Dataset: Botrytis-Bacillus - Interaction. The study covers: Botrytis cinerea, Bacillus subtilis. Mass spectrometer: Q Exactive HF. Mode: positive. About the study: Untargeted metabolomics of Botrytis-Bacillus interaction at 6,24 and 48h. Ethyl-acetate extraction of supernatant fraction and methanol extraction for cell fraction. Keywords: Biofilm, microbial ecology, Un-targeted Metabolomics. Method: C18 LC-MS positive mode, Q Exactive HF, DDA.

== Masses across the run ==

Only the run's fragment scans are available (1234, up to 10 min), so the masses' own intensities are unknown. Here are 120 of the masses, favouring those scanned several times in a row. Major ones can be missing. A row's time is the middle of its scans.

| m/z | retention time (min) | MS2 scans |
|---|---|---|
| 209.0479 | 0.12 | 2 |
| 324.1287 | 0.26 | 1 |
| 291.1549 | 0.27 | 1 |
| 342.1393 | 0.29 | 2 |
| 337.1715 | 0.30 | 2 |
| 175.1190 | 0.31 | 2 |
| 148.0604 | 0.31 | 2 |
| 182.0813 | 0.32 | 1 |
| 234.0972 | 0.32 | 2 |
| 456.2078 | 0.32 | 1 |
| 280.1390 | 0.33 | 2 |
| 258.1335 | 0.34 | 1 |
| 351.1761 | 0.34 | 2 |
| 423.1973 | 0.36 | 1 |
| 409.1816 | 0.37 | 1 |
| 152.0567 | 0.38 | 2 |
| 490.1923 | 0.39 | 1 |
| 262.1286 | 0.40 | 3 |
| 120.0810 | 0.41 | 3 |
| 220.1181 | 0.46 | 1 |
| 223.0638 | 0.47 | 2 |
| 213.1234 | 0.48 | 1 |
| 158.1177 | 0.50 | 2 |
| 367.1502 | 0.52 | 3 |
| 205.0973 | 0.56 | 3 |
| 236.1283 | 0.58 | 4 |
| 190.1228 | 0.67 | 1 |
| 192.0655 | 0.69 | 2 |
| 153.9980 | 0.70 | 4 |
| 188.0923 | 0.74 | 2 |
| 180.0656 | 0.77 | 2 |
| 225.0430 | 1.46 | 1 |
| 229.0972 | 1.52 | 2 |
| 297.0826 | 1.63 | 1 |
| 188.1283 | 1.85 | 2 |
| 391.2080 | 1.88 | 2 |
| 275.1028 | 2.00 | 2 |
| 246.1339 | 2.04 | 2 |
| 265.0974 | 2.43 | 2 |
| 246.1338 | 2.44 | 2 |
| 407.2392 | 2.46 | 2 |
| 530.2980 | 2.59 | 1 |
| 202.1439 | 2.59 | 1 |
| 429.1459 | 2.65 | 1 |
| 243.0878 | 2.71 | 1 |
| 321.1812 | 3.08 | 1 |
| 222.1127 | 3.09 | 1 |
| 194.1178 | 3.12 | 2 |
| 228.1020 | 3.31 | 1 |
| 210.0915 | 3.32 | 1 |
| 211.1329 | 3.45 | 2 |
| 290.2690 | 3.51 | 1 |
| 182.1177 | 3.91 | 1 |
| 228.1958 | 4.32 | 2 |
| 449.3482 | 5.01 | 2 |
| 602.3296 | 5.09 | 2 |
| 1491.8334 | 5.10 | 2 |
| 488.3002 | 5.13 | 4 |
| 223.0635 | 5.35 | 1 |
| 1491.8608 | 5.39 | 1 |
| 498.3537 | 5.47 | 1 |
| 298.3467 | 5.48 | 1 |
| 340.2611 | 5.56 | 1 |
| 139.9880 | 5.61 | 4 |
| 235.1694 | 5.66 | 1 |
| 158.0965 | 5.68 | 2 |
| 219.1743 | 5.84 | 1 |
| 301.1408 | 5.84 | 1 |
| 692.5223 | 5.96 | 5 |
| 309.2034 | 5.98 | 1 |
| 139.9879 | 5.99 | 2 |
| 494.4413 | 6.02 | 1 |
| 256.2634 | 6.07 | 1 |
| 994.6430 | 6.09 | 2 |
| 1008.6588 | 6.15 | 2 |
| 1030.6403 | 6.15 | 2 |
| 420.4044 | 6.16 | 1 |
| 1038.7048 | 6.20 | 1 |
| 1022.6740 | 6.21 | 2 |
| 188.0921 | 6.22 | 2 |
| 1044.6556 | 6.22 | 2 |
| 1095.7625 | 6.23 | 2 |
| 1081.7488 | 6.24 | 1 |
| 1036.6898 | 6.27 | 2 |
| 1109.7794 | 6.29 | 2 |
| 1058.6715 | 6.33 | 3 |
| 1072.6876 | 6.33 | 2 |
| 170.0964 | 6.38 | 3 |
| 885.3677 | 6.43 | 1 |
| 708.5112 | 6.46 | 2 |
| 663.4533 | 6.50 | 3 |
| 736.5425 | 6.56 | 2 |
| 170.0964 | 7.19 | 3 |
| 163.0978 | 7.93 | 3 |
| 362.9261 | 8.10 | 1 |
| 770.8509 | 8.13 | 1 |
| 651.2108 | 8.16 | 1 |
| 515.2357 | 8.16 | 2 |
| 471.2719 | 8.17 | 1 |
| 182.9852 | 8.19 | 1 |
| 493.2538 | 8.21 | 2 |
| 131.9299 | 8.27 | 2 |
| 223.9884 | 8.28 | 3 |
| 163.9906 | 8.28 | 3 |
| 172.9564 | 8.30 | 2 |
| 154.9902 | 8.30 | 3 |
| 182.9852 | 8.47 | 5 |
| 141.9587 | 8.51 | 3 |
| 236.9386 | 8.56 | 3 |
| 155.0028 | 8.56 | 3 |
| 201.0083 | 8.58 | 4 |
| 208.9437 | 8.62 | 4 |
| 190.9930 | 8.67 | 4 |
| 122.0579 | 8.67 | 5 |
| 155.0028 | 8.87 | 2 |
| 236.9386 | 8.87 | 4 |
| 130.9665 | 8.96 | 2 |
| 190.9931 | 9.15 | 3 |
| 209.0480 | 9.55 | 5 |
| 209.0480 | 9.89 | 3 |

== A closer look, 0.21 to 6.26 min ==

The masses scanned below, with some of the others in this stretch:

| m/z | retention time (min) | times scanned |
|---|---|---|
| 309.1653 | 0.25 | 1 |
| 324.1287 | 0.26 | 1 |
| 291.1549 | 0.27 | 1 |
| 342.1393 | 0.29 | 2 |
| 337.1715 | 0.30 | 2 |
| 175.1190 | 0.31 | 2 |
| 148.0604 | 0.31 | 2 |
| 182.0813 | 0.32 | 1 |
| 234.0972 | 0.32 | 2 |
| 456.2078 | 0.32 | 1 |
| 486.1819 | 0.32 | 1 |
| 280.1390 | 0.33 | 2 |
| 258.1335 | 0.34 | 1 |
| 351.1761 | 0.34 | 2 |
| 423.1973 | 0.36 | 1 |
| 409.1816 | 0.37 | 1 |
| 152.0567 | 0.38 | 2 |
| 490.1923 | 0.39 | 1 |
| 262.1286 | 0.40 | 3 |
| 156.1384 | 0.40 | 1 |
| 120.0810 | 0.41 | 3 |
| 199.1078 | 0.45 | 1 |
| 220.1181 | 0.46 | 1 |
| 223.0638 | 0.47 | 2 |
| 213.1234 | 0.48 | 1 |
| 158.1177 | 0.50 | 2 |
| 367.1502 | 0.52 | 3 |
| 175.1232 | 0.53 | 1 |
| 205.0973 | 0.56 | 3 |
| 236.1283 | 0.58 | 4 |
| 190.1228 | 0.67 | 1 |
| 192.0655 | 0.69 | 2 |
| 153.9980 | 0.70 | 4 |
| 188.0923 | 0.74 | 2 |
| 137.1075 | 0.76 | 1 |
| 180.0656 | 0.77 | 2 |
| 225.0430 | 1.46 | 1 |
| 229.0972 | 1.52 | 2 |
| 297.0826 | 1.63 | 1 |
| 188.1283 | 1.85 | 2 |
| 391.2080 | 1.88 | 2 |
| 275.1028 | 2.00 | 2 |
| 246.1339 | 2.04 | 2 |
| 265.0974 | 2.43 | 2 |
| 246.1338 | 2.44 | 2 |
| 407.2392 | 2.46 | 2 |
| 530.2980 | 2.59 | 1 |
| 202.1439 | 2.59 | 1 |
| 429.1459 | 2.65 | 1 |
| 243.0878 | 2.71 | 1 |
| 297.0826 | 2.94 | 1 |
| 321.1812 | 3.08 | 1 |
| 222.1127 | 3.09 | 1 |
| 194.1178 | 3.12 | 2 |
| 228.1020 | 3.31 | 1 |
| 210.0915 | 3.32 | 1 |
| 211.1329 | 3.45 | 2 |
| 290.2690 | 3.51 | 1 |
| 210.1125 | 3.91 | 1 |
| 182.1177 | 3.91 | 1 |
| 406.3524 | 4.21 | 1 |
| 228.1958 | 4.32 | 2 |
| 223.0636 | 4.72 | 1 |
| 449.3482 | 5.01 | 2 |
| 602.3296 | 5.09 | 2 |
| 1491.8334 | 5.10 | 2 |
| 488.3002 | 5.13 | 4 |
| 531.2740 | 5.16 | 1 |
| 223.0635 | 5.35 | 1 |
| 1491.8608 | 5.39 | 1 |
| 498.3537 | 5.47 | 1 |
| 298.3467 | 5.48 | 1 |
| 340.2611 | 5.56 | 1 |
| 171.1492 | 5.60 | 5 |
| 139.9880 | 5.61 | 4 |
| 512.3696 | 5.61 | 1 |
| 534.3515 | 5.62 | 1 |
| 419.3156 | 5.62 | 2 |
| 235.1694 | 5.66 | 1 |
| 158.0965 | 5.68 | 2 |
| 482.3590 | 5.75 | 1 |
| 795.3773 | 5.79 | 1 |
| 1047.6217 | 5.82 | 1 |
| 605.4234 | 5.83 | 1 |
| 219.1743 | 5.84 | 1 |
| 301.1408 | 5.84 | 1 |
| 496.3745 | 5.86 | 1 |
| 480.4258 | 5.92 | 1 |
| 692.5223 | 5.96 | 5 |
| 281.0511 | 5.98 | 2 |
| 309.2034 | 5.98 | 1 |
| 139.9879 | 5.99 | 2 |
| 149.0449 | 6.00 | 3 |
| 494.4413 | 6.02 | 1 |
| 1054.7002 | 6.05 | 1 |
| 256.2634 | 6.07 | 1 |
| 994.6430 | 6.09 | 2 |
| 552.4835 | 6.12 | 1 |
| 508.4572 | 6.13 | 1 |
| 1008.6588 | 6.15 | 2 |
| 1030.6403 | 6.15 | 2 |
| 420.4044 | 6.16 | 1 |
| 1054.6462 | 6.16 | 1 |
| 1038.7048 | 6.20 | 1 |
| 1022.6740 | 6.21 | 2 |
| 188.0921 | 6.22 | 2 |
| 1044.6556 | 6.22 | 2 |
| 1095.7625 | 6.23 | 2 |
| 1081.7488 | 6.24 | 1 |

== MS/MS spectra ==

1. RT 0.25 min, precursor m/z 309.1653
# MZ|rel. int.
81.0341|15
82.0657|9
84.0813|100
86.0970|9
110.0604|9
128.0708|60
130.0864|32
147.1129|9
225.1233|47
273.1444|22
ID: [M+H]+, C12H24N2O7, NC(CCCCNCC(=O)C(O)C(O)C(O)CO)C(=O)O, fructosyl-lysine [level 2]. Class: Carboxylic acids and derivatives.
Assigned peaks: 81.0341 C5H5O+ | 82.0657 C5H8N+ | 84.0813 C5H10N+ | 86.0970 C5H12N+ | 110.0604 C6H8NO+ | 128.0708 C6H10NO2+ | 130.0864 C6H12NO2+ | 147.1129 C6H15N2O2+ | 225.1233 C11H17N2O3+ | 273.1444 C12H21N2O5+ (loss of 2 H2O)

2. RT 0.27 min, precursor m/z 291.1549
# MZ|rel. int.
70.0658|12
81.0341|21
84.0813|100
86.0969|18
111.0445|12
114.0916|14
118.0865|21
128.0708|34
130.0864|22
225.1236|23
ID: Appears at about the same time as scan 1, and together they fit one molecule, C12H24N2O7, as [M+H]+ there and [M+H-H2O]+ here. So this ion is probably C12H23N2O6+.
Assigned peaks: 70.0658 C4H8N+ | 81.0341 C5H5O+ | 84.0813 C5H10N+ | 86.0969 C5H12N+ | 111.0445 C6H7O2+ | 114.0916 C6H12NO+ | 118.0865 C5H12NO2+ | 128.0708 C6H10NO2+ | 130.0864 C6H12NO2+ | 225.1236 C11H17N2O3+

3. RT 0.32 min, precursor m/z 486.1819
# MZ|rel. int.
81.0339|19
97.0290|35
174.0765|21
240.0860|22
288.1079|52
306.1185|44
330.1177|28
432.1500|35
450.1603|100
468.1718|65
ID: Ion formula C18H32NO14+; adduct and structure open. (p = 0.99).
Assigned peaks: 81.0339 C5H5O+ | 97.0290 C5H5O2+ | 174.0765 C7H12NO4+ | 288.1079 C12H18NO7+ | 306.1185 C12H20NO8+ | 432.1500 C18H26NO11+ (loss of 3 H2O) | 450.1603 C18H28NO12+ (loss of 2 H2O) | 468.1718 C18H30NO13+ (loss of H2O)

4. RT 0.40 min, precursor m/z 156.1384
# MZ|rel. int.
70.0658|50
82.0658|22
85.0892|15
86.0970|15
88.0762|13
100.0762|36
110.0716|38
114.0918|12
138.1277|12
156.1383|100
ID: Ion formula C9H18NO+; adduct and structure open. (p = 0.96).
Assigned peaks: 70.0658 C4H8N+ (loss of C5H10O) | 82.0658 C5H8N+ (loss of C4H10O) | 86.0970 C5H12N+ (loss of C4H6O) | 88.0762 C4H10NO+ (loss of C5H8) | 100.0762 C5H10NO+ (loss of C4H8) | 114.0918 C6H12NO+ (loss of C3H6) | 138.1277 C9H16N+ (loss of H2O) | 156.1383 C9H18NO+ precursor

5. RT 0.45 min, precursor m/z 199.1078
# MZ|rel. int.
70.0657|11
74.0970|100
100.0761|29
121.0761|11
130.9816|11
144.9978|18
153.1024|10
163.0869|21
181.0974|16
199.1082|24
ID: Likely formula C9H14N2O3 ([M+H]+, ion C9H15N2O3+). (p = 0.88).
Possible structures for C9H14N2O3 [M+H]+ (probability): 28% 2-Methyl-3-(2',3',4'-trihydroxybutyl)pyrazine, Cc1nccnc1CC(O)C(O)CO | 5% OCCc1cnc(CCO)c(CO)n1 (in silico) | 67% not listed
Assigned peaks: 70.0657 C4H8N+ | 74.0970 C4H12N+ | 100.0761 C5H10NO+ (loss of C4H5NO2) | 121.0761 C7H9N2+ (loss of C2H6O3) | 153.1024 C8H13N2O+ (loss of CH2O2) | 163.0869 C9H11N2O+ (loss of 2 H2O) | 181.0974 C9H13N2O2+ (loss of H2O) | 199.1082 C9H15N2O3+ precursor

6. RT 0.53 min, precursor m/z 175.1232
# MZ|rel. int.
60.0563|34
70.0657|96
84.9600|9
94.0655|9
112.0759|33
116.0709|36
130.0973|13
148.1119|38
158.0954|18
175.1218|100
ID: Ion formula C11H15N2+; adduct and structure open. (p = 0.95).
Assigned peaks: 70.0657 C4H8N+ | 94.0655 C6H8N+ (loss of C5H7N) | 148.1119 C10H14N+ (loss of HCN) | 175.1218 C11H15N2+ precursor

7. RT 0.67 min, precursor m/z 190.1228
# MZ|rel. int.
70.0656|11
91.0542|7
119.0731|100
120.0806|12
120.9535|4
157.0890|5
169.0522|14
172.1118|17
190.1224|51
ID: Ion formula C12H16NO+; adduct and structure open. Possibly formed in the source. (p = 0.99).
Assigned peaks: 70.0656 C4H8N+ | 91.0542 C7H7+ (loss of C5H9NO) | 119.0731 C8H9N+• | 120.0806 C8H10N+ (loss of C4H6O) | 172.1118 C12H14N+ (loss of H2O) | 190.1224 C12H16NO+ precursor

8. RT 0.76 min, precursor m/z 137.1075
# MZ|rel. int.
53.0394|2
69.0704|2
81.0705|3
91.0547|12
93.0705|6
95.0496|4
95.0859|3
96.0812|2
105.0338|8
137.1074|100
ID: Likely formula C8H12N2 ([M+H]+, ion C8H13N2+). (p = 0.91).
Possible structures for C8H12N2 [M+H]+ (probability): 32% NCc1cccc(CN)c1 | 6% 7,8-diazatricyclo[4.2.2.02,5]dec-7-ene, C1CC2N=NC1C1CCC21 | 3% 2-methylidene-6,7-diazabicyclo[3.2.2]non-6-ene, C=C1CCC2CCC1N=N2 | 59% not listed
Assigned peaks: 53.0394 C4H5+ (loss of C4H8N2) | 69.0704 C5H9+ (loss of C3H4N2) | 81.0705 C6H9+ (loss of C2H4N2) | 91.0547 C7H7+ (loss of CH6N2) | 93.0705 C7H9+ (loss of CH4N2) | 95.0859 C7H11+ (loss of CH2N2) | 96.0812 C6H10N+ (loss of C2H3N) | 137.1074 C8H13N2+ precursor

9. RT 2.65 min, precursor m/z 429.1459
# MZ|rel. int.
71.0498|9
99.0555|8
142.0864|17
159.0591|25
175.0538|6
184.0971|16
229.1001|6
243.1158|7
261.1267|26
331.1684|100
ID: Likely formula C15H29N2O8PS ([M+H]+, ion C15H30N2O8PS+). (p = 0.96). Likely class: Carboxylic acids and derivatives.
Possible structures for C15H29N2O8PS [M+H]+ (probability): 48% butanoyl-4'-phosphopantetheine, CCCC(=O)SCCNC(=O)CCNC(=O)C(O)C(C)(C)COP(=O)(O)O | 52% not listed
Assigned peaks: 71.0498 C4H7O+ | 99.0555 C4H7N2O+ | 142.0864 C7H12NO2+ | 159.0591 C6H11N2OS+ | 184.0971 C9H14NO3+ | 261.1267 C11H21N2O3S+ | 331.1684 C15H27N2O4S+ (loss of H3PO4)

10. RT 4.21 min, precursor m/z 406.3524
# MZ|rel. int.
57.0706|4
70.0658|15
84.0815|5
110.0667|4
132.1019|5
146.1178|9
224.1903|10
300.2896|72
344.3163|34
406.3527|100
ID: Ion formula C22H48NO5+; adduct and structure open. (p = 0.99).
Assigned peaks: 57.0706 C4H9+ | 70.0658 C4H8N+ | 84.0815 C5H10N+ | 132.1019 C6H14NO2+ | 146.1178 C7H16NO2+ | 300.2896 C18H38NO2+ | 344.3163 C20H42NO3+ (loss of C2H6O2) | 406.3527 C22H48NO5+ precursor

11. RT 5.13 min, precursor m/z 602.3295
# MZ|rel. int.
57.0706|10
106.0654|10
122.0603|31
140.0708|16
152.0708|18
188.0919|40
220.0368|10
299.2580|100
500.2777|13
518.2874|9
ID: By mass alone: 152.0708 C8H10NO2+, 140.0708 C7H10NO2+, 122.0603 C7H8NO+, 106.0654 C7H8N+. Tentative formulas, best first: C26H53NO12P+ 0.41; C31H49NNaO9+ 0.10.

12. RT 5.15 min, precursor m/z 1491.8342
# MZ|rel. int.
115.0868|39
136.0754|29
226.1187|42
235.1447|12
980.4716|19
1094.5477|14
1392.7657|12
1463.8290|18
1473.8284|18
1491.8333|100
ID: Likely formula C74H114N12O20 ([M+H]+, ion C74H115N12O20+). (p = 0.94). Likely class: Peptidomimetics.
Possible structures for C74H114N12O20 [M+H]+ (probability): 14% SNA-60-367-8, CCCCCCCCCCCCCCC(O)CC(=O)NC(CCC(=O)O)C(=O)NC(CCCN)C(=O)NC1Cc2ccc(cc2)OC(=O)C(C(C)C)NC(=O)C(Cc2ccc(O)cc2)NC(=O)C(CCC(N)=O)NC(=O)C2CCCN2C(=O)C(C(C)C)NC(=O)C(CCC(=O)O)NC(=O)C(C(C)O)NC1=O | 4% Plipastatin B 1, CCCCCCCCCCCCCC(O)CC(=O)NC(CCC(=O)O)C(=O)NC(CCCN)C(=O)NC1Cc2ccc(cc2)OC(=O)C(C(C)CC)NC(=O)C(Cc2ccc(O)cc2)NC(=O)C(CCC(N)=O)NC(=O)C2CCCN2C(=O)C(C(C)C)NC(=O)C(CCC(=O)O)NC(=O)C(C(C)O)NC1=O | 82% not listed
Assigned peaks: 115.0868 C5H11N2O+ | 136.0754 C8H10NO+ | 226.1187 C10H16N3O3+ | 235.1447 C13H19N2O2+ | 1392.7657 C69H106N11O19+ (loss of C5H9NO) | 1473.8284 C74H113N12O19+ (loss of H2O) | 1491.8333 C74H115N12O20+ precursor

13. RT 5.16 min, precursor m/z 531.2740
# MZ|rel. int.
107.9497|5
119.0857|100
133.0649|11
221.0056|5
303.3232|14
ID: Best ion formula, uncertain: C33H39O6+. (p = 0.51).
Assigned peaks: 119.0857 C9H11+ | 133.0649 C9H9O+

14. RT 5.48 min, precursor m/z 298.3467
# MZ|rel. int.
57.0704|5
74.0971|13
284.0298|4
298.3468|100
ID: Ion formula C20H44N+; adduct and structure open. (p = 1.00). Likely class: Organonitrogen compounds.
Assigned peaks: 57.0704 C4H9+ | 74.0971 C4H12N+ | 298.3468 C20H44N+ precursor

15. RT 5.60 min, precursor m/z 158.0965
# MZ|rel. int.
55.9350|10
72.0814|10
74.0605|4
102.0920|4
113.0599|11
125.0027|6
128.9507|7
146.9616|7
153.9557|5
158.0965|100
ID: Best ion formula, uncertain: C11H12N+. Possibly formed in the source.

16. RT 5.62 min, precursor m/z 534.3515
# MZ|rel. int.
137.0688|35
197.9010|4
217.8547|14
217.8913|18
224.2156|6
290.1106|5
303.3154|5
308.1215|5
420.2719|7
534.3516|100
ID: Ion formula C27H49N3NaO6+; adduct and structure open. This ion alone may not settle the call.

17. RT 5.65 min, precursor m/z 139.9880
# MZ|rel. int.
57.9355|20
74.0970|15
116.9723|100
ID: Likely inorganic or metal-containing ion. (p = 0.80)

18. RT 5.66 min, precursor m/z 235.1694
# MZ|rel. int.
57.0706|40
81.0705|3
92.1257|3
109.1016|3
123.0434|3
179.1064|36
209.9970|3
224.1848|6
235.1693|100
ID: [M+H]+ of C15H22O2, probably 3,5-Ditert-butyl-4-hydroxybenzaldehyde, CC(C)(C)c1cc(C=O)cc(C(C)(C)C)c1O. (p = 0.87).
Possible structures for C15H22O2 [M+H]+ (probability): 87% 3,5-Ditert-butyl-4-hydroxybenzaldehyde, CC(C)(C)c1cc(C=O)cc(C(C)(C)C)c1O | 6% 3,5-Di-tert-butylsalicylaldehyde, CC(C)(C)c1cc(C=O)c(O)c(C(C)(C)C)c1 | 7% not listed
Assigned peaks: 57.0706 C4H9+ | 81.0705 C6H9+ | 109.1016 C8H13+ | 123.0434 C7H7O2+ | 179.1064 C11H15O2+ (loss of C4H8) | 235.1693 C15H23O2+ precursor

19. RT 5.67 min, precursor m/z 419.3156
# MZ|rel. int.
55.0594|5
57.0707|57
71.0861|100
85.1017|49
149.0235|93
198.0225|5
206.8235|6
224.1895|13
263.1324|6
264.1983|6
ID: Likely formula C26H42O4 ([M+H]+, ion C26H43O4+). (p = 0.97). Likely class: Benzene and substituted derivatives.
Assigned peaks: 57.0707 C4H9+ | 71.0861 C5H11+ | 85.1017 C6H13+ | 149.0235 C8H5O3+

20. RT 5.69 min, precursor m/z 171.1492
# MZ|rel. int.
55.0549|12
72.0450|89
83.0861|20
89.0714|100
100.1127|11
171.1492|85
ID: Likely formula C9H18N2O ([M+H]+, ion C9H19N2O+). (p = 0.90).
Possible structures for C9H18N2O [M+H]+ (probability): 28% 3-Cyclohexyl-1,1-dimethylurea, CN(C)C(=O)NC1CCCCC1 | 72% not listed
Assigned peaks: 55.0549 C4H7+ | 72.0450 C3H6NO+ (loss of C6H13N) | 83.0861 C6H11+ (loss of C3H8N2O) | 89.0714 C3H9N2O+ (loss of C6H10) | 100.1127 C6H14N+ (loss of C3H5NO) | 171.1492 C9H19N2O+ precursor

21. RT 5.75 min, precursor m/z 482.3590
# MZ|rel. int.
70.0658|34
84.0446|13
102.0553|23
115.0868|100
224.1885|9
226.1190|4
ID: Best ion formula, uncertain: C26H48N3O5+. (p = 0.81).
Assigned peaks: 70.0658 C4H8N+ | 84.0446 C4H6NO+ | 102.0553 C4H8NO2+ | 115.0868 C5H11N2O+ | 226.1190 C10H16N3O3+

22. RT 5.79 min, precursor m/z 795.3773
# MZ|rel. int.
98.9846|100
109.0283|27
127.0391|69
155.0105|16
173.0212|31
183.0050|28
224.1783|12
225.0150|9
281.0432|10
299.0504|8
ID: Best ion formula, uncertain: C33H64O19P+. (p = 0.54).
Assigned peaks: 98.9846 H4O4P+ | 109.0283 C6H5O2+ | 127.0391 C6H7O3+ | 155.0105 C3H8O5P+ | 173.0212 C3H10O6P+ | 183.0050 C4H8O6P+ | 281.0432 C9H14O8P+

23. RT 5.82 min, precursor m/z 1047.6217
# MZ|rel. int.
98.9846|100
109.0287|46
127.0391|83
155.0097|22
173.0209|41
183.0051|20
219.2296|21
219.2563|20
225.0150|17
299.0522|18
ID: Best ion formula, uncertain: C50H96O20P+. (p = 0.70).
Possible structures for C50H95O20P [M+H]+ (probability): 13% CCCCCCCCCCCCCCCC(=O)OCC(COC1OC(COC2OC(COP(=O)(O)OCC(O)CO)C(O)C(O)C2O)C(O)C(O)C1O)OC(=O)CCCCCCCCCCCCCCC | 87% not listed
Assigned peaks: 98.9846 H4O4P+ | 109.0287 C6H5O2+ | 127.0391 C6H7O3+ | 155.0097 C3H8O5P+ | 173.0209 C3H10O6P+ | 183.0051 C4H8O6P+ | 299.0522 C9H16O9P+

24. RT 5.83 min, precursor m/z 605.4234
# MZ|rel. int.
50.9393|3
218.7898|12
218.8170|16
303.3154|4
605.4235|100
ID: Ion formula C30H62NaO10+; adduct and structure open. This ion alone may not settle the call.

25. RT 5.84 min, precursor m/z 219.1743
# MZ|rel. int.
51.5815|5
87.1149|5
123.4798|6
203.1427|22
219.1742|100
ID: Ion formula C15H23O+; adduct and structure open. A better scan would help confirm this. (p = 0.97).
Possible structures for C15H22O [M+H]+ (probability): 11% 2-[1-methyl-2,4-bis(prop-1-en-2-yl)cyclohexyl]ethenone, C=C(C)C1CCC(C)(C=C=O)C(C(=C)C)C1 | 8% 2,2,3,4,5,6,7-heptamethyl-4H-1-benzofuran, CC1=C2OC(C)(C)C(C)=C2C(C)C(C)=C1C | 7% C=C(C)C1(CCC=C=O)CCC(C)=CC1C | 74% not listed
Assigned peaks: 203.1427 C14H19O+ (loss of CH4) | 219.1742 C15H23O+ precursor

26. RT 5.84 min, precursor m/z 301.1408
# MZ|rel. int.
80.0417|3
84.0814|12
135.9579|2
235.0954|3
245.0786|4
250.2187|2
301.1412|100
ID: Best ion formula, uncertain: C14H17N6O2+. (p = 0.62).
Assigned peaks: 84.0814 C5H10N+ | 245.0786 C10H9N6O2+ (loss of C4H8) | 301.1412 C14H17N6O2+ precursor

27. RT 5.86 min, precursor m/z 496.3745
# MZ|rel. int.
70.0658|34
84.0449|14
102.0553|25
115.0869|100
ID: Best ion formula, uncertain: C27H50N3O5+. (p = 0.62).
Assigned peaks: 70.0658 C4H8N+ | 84.0449 C4H6NO+ | 102.0553 C4H8NO2+ | 115.0869 C5H11N2O+

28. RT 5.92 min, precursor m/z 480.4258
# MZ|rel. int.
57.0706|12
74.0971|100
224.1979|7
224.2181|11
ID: Best ion formula, uncertain: C26H58NO6+. (p = 0.85). Likely class: Organooxygen compounds. A better scan would help confirm this.
Assigned peaks: 57.0706 C4H9+

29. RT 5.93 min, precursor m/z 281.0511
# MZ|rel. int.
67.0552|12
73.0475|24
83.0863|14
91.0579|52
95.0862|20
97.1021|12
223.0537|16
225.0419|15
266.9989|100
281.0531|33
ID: Likely siloxane background ion. (p = 0.95)

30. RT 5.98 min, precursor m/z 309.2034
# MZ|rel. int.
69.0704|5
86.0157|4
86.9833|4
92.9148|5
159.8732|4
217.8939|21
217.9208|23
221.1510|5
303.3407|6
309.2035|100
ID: Best ion formula, uncertain: C16H30NaO4+. A better scan would help confirm this.

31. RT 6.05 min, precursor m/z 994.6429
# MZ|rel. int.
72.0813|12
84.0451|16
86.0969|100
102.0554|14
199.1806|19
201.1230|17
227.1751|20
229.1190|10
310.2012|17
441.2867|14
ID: Likely formula C50H87N7O13 ([M+H]+, ion C50H88N7O13+). (p = 0.95). Likely class: Peptidomimetics.
Possible structures for C50H87N7O13 [M+H]+ (probability): 23% CCCCCCCCCC1CC(=O)NC(CCC(=O)O)C(=O)NC(CC(C)C)C(=O)NC(CC(C)C)C(=O)NC(C(C)C)C(=O)NC(CC(=O)O)C(=O)NC(CC(C)C)C(=O)NC(CC(C)C)C(=O)O1 | 20% Lipopeptide NO, CC(C)CCCCCCC1CC(=O)NC(CCC(=O)O)C(=O)NC(CC(C)C)C(=O)NC(CC(C)C)C(=O)NC(C(C)C)C(=O)NC(CC(=O)O)C(=O)NC(CC(C)C)C(=O)NC(CC(C)C)C(=O)O1 | 57% not listed
Assigned peaks: 72.0813 C4H10N+ | 84.0451 C4H6NO+ | 86.0969 C5H12N+ | 102.0554 C4H8NO2+ | 199.1806 C11H23N2O+ | 201.1230 C9H17N2O3+ | 227.1751 C12H23N2O2+ | 310.2012 C17H28NO4+

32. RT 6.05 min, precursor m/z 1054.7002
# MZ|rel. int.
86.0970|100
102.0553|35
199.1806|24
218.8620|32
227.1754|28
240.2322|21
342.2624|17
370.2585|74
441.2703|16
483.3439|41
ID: Ion formula C53H96N7O14+; adduct and structure open. (p = 0.95). Likely class: Carboxylic acids and derivatives.
Assigned peaks: 86.0970 C5H12N+ | 102.0553 C4H8NO2+ | 199.1806 C11H23N2O+ | 227.1754 C12H23N2O2+ | 240.2322 C15H30NO+ | 342.2624 C15H32N7O2+ | 370.2585 C20H36NO5+

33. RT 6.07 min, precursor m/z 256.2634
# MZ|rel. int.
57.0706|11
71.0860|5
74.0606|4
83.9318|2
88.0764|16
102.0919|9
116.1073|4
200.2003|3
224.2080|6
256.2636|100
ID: [M+H]+ of C16H33NO; probably Palmitamide, CCCCCCCCCCCCCCCC(N)=O or a near isomer. (p = 0.84). Likely class: Fatty Acyls.
Assigned peaks: 57.0706 C4H9+ | 71.0860 C5H11+ | 74.0606 C3H8NO+ | 88.0764 C4H10NO+ | 102.0919 C5H12NO+ | 116.1073 C6H14NO+ | 200.2003 C12H26NO+ (loss of C4H8) | 256.2636 C16H34NO+ precursor

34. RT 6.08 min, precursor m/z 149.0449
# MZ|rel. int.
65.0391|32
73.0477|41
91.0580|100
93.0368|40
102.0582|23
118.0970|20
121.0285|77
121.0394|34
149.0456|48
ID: By mass alone: 121.0394 C6H5N2O+.

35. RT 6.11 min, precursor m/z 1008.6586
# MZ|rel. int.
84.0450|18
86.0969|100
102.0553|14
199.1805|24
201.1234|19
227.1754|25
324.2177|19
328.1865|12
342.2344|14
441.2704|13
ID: Likely formula C51H89N7O13 ([M+H]+, ion C51H90N7O13+). (p = 0.99). Likely class: Peptidomimetics.
Assigned peaks: 84.0450 C4H6NO+ | 86.0969 C5H12N+ | 102.0553 C4H8NO2+ | 199.1805 C11H23N2O+ | 201.1234 C9H17N2O3+ | 227.1754 C12H23N2O2+ | 328.1865 C15H26N3O5+ | 342.2344 C12H32N5O6+

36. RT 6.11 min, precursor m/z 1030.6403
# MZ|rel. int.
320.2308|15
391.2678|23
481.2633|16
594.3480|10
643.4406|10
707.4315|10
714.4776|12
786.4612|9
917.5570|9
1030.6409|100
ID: Comes out with scan 35, and together they fit one molecule, C51H89N7O13, as [M+H]+ there and [M+Na]+ here. The ion is then C51H89N7NaO13+.
Possible structures for C51H89N7O13 [M+Na]+ (probability): 17% Surfactin A, CC(C)CCCCCCCC1CC(=O)NC(CCC(=O)O)C(=O)NC(CC(C)C)C(=O)NC(CC(C)C)C(=O)NC(C(C)C)C(=O)NC(CC(=O)O)C(=O)NC(CC(C)C)C(=O)NC(CC(C)C)C(=O)O1 | 8% CCC(C)C1NC(=O)C(CC(C)C)NC(=O)C(CC(=O)O)NC(=O)C(C(C)C)NC(=O)C(CC(C)C)NC(=O)C(CC(C)C)NC(=O)C(CCC(=O)O)NC(=O)CC(CCCCCCCC(C)C)OC1=O | 8% CCC(C)CCCCCCC1CC(=O)NC(CCC(=O)O)C(=O)NC(CC(C)C)C(=O)NC(CC(C)C)C(=O)NC(C(C)C)C(=O)NC(CC(=O)O)C(=O)NC(CC(C)C)C(=O)NC(CC(C)C)C(=O)O1 | 6% CCC(C)CCCCCCC1CC(=O)NC(CCC(=O)O)C(=O)NC(CC(C)C)C(=O)NC(CC(C)C)C(=O)NC(C(C)C)C(=O)NC(CC(=O)O)C(=O)NC(CC(C)C)C(=O)NC(C(C)CC)C(=O)O1 | 3% Gageostatin C, CCC(C)CC(C)CCCC=CC(=O)NC(CCC(=O)O)C(=O)NC(CC(C)C)C(=O)NC(CC(C)C)C(=O)NC(C(=O)NC(CC(=O)O)C(=O)NC(CC(C)C)C(=O)NC(CC(C)C)C(=O)O)C(C)C | 58% not listed
Assigned peaks: 917.5570 C45H78N6NaO12+ | 1030.6409 C51H89N7NaO13+ precursor

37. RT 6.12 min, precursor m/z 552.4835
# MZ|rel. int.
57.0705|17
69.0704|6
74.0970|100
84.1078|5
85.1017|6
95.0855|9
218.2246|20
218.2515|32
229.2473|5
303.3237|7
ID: Best ion formula, uncertain: C30H66NO7+. The call may need more than this one scan. (p = 0.69).
Assigned peaks: 57.0705 C4H9+ | 69.0704 C5H9+ | 85.1017 C6H13+ | 95.0855 C7H11+

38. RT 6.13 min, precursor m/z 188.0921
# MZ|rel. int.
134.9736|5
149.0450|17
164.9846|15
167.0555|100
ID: Likely siloxane background ion. (p = 0.95)

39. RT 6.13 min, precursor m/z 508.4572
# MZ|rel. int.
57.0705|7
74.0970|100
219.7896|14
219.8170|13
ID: By mass alone: 74.0970 C4H12N+, 57.0705 C4H9+.

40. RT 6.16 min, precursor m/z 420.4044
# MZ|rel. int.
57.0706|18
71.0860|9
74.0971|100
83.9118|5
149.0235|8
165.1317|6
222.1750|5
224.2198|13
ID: By mass alone: 74.0971 C4H12N+, 71.0860 C5H11+.

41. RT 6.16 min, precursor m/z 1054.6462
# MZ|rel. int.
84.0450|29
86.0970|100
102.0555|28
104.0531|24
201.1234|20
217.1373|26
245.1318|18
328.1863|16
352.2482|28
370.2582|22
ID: By mass alone: 102.0555 C4H8NO2+, 86.0970 C5H12N+, 84.0450 C4H6NO+. Possible markers: 86.0970 (leucine or isoleucine immonium), 84.0450 (glutamate or glutamine fragment).

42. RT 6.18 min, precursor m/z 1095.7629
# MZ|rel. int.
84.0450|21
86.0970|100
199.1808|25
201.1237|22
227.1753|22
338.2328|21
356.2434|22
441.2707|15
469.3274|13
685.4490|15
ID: Best ion formula, uncertain: C56H103N8O13+. (p = 0.69).
Assigned peaks: 84.0450 C4H6NO+ | 86.0970 C5H12N+ | 199.1808 C11H23N2O+ | 201.1237 C9H17N2O3+ | 227.1753 C12H23N2O2+ | 338.2328 C19H32NO4+ | 356.2434 C19H34NO5+ | 469.3274 C25H45N2O6+

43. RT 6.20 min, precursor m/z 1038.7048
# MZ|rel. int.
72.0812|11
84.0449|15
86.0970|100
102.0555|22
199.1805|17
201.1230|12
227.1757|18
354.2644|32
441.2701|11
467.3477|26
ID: [M+H]+ of C53H95N7O13; a weak lead is CC(C)CCCCCCCCCCCC(=O)NC(CCC(=O)O)C(=O)NC(CC(C)C)C(=O)NC(CC(C)C)C(=O)NC(C(=O)NC(CC(=O)O)C(=O)NC(CC(C)C)C(=O)NC(CC(C)C)C(=O)O)C(C)C or something close to it. (p = 0.51). Likely class: Carboxylic acids and derivatives.
Possible structures for C53H95N7O13 [M+H]+ (probability): 24% CC(C)CCCCCCCCCCCC(=O)NC(CCC(=O)O)C(=O)NC(CC(C)C)C(=O)NC(CC(C)C)C(=O)NC(C(=O)NC(CC(=O)O)C(=O)NC(CC(C)C)C(=O)NC(CC(C)C)C(=O)O)C(C)C | 3% CCCCCCCCCCCCCCC(=O)NC(CCC(=O)O)C(=O)NC(CC(C)C)C(=O)NC(CC(C)C)C(=O)NC(C(=O)NC(CC(=O)O)C(=O)NC(CC(C)C)C(=O)NC(CC(C)C)C(=O)O)C(C)C (in silico) | 73% not listed
Assigned peaks: 72.0812 C4H10N+ | 84.0449 C4H6NO+ | 86.0970 C5H12N+ | 102.0555 C4H8NO2+ | 199.1805 C11H23N2O+ | 201.1230 C9H17N2O3+ | 227.1757 C12H23N2O2+ | 354.2644 C20H36NO4+ | 467.3477 C26H47N2O5+

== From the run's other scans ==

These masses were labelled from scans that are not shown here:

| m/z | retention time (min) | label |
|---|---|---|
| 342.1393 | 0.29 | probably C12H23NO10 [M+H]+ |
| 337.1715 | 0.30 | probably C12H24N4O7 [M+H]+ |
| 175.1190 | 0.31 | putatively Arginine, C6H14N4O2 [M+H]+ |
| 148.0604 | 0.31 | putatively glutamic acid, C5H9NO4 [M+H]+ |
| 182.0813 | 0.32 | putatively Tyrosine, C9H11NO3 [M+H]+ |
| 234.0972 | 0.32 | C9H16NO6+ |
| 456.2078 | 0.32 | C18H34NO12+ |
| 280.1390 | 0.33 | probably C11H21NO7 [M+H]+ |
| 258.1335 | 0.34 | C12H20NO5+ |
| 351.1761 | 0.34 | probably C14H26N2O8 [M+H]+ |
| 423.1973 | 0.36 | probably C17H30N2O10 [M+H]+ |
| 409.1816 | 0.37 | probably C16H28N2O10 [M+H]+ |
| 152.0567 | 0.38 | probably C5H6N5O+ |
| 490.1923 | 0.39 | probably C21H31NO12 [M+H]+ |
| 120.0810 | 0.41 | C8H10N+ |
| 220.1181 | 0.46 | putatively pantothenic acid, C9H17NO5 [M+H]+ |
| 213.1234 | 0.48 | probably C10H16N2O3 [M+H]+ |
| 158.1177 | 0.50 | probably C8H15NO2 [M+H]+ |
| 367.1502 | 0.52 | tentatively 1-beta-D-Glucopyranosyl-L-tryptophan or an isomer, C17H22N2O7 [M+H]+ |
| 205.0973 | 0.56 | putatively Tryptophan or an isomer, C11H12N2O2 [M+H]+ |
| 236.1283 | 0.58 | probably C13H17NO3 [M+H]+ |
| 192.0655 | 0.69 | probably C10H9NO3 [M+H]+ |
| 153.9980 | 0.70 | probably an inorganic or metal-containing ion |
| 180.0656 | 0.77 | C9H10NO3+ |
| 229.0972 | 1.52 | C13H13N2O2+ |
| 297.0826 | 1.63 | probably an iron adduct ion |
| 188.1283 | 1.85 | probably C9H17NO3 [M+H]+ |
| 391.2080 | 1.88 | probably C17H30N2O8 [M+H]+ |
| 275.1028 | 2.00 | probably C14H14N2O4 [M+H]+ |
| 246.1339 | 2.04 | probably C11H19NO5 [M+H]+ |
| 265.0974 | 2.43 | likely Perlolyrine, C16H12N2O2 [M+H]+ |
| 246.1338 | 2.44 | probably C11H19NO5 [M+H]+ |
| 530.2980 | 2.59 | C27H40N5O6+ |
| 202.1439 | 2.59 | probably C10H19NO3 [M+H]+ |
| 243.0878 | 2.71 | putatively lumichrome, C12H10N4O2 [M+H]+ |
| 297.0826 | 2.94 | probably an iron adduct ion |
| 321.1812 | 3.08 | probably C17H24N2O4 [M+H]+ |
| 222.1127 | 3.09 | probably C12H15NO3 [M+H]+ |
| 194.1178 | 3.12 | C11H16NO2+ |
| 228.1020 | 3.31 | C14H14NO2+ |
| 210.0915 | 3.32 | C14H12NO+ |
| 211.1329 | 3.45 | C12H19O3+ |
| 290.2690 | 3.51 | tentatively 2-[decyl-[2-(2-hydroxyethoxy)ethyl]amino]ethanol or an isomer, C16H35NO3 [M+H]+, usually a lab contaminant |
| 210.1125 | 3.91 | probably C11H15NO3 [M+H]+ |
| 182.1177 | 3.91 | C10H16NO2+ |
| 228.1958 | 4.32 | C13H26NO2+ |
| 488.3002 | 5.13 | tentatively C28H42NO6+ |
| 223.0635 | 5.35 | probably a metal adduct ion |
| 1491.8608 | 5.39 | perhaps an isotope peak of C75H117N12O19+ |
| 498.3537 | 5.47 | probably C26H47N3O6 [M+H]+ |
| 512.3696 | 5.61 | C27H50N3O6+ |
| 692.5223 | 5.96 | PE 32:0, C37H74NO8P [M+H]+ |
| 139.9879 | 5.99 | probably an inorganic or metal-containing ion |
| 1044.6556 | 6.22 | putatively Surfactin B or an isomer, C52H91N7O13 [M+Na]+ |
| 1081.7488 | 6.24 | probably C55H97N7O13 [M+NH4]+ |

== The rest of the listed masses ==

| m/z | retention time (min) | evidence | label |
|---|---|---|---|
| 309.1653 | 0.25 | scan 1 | putatively fructosyl-lysine, C12H24N2O7 [M+H]+ |
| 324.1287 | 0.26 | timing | probably [M+H-H2O]+ of the molecule that gives 342.1393 (C12H23NO10) |
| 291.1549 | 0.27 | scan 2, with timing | probably [M+H-H2O]+ of the molecule that gives 309.1653 (putatively fructosyl-lysine) |
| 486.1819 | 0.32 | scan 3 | C18H32NO14+ |
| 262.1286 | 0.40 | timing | probably [M+H-H2O]+ of the molecule that gives 280.1390 (C11H21NO7) |
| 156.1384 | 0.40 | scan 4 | C9H18NO+ |
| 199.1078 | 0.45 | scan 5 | probably C9H14N2O3 [M+H]+ |
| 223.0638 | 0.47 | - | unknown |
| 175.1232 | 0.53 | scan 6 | C11H15N2+ |
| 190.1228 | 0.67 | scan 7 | C12H16NO+ |
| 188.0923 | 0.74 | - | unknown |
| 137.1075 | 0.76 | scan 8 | probably C8H12N2 [M+H]+ |
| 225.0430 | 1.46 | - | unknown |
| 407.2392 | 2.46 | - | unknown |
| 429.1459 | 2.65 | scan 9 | probably C15H29N2O8PS [M+H]+ |
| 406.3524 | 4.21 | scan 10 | C22H48NO5+ |
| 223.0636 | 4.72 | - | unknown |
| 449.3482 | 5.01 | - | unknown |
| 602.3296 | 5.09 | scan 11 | unknown |
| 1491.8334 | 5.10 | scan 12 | probably C74H114N12O20 [M+H]+ |
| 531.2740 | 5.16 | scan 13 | tentatively C33H39O6+ |
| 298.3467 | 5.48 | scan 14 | C20H44N+ |
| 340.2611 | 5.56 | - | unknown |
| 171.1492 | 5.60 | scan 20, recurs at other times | probably C9H18N2O [M+H]+ (perhaps background, or a peak's tail) |
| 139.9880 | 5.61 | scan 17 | probably an inorganic or metal-containing ion |
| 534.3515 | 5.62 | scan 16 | probably C27H49N3NaO6+ |
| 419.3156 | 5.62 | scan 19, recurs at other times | probably C26H42O4 [M+H]+ (perhaps background, or a peak's tail) |
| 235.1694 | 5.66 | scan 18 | likely 3,5-Ditert-butyl-4-hydroxybenzaldehyde, C15H22O2 [M+H]+, usually a lab contaminant |
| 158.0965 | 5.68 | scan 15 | tentatively C11H12N+ |
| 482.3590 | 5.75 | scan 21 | tentatively C26H48N3O5+ |
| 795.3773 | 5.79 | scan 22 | tentatively C33H64O19P+ |
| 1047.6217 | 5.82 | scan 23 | tentatively C50H96O20P+ |
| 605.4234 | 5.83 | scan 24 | probably C30H62NaO10+ |
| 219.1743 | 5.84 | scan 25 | probably C15H23O+ |
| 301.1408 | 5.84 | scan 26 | tentatively C14H17N6O2+ |
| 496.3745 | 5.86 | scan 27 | tentatively C27H50N3O5+ |
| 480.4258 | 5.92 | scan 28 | tentatively C26H58NO6+ |
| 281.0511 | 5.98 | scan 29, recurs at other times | probably a siloxane background ion (perhaps background, or a peak's tail) |
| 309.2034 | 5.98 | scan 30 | tentatively C16H30NaO4+ |
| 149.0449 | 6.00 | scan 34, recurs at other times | unknown (perhaps background, or a peak's tail) |
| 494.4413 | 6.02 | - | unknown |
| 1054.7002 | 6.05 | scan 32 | C53H96N7O14+ |
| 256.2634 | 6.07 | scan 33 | likely Palmitamide or an isomer, C16H33NO [M+H]+, usually a lab contaminant |
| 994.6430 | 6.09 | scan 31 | probably C50H87N7O13 [M+H]+ |
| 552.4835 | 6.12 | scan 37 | tentatively C30H66NO7+ |
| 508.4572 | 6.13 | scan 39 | unknown |
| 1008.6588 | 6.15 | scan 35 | probably C51H89N7O13 [M+H]+ |
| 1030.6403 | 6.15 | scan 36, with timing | probably [M+Na]+ of the molecule that gives 1008.6588 (C51H89N7O13) |
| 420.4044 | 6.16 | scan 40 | unknown |
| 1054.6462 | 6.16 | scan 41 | unknown |
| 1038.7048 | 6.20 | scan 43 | tentatively CC(C)CCCCCCCCCCCC(=O)NC(CCC(=O)O)C(=O)NC(CC(C)C)C(=O)NC(CC(C)C)C(=O)NC(C(=O)NC(CC(=O)O)C(=O)NC(CC(C)C)C(=O)NC(CC(C)C)C(=O)O)C(C)C or an isomer, C53H95N7O13 [M+H]+ |
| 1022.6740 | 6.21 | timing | probably [M+H]+ of the molecule that gives 1044.6556 (putatively Surfactin B or an isomer) |
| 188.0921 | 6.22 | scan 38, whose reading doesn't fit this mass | unknown |
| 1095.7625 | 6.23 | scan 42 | tentatively C56H103N8O13+ |

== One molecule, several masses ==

- At 0.25 min, 2 masses probably come from one molecule, putatively fructosyl-lysine (C12H24N2O7): 309.1653 [M+H]+ and 291.1549 [M+H-H2O]+.
- At 0.29 min, 2 masses probably come from one molecule, C12H23NO10: 342.1393 [M+H]+ and 324.1287 [M+H-H2O]+.
- At 0.33 min, 2 masses probably come from one molecule, C11H21NO7: 280.1390 [M+H]+ and 262.1286 [M+H-H2O]+.
- At 6.15 min, 2 masses probably come from one molecule, C51H89N7O13: 1008.6588 [M+H]+ and 1030.6403 [M+Na]+.
- At 6.22 min, 2 masses probably come from one molecule, putatively Surfactin B or an isomer (C52H91N7O13): 1044.6556 [M+Na]+ and 1022.6740 [M+H]+.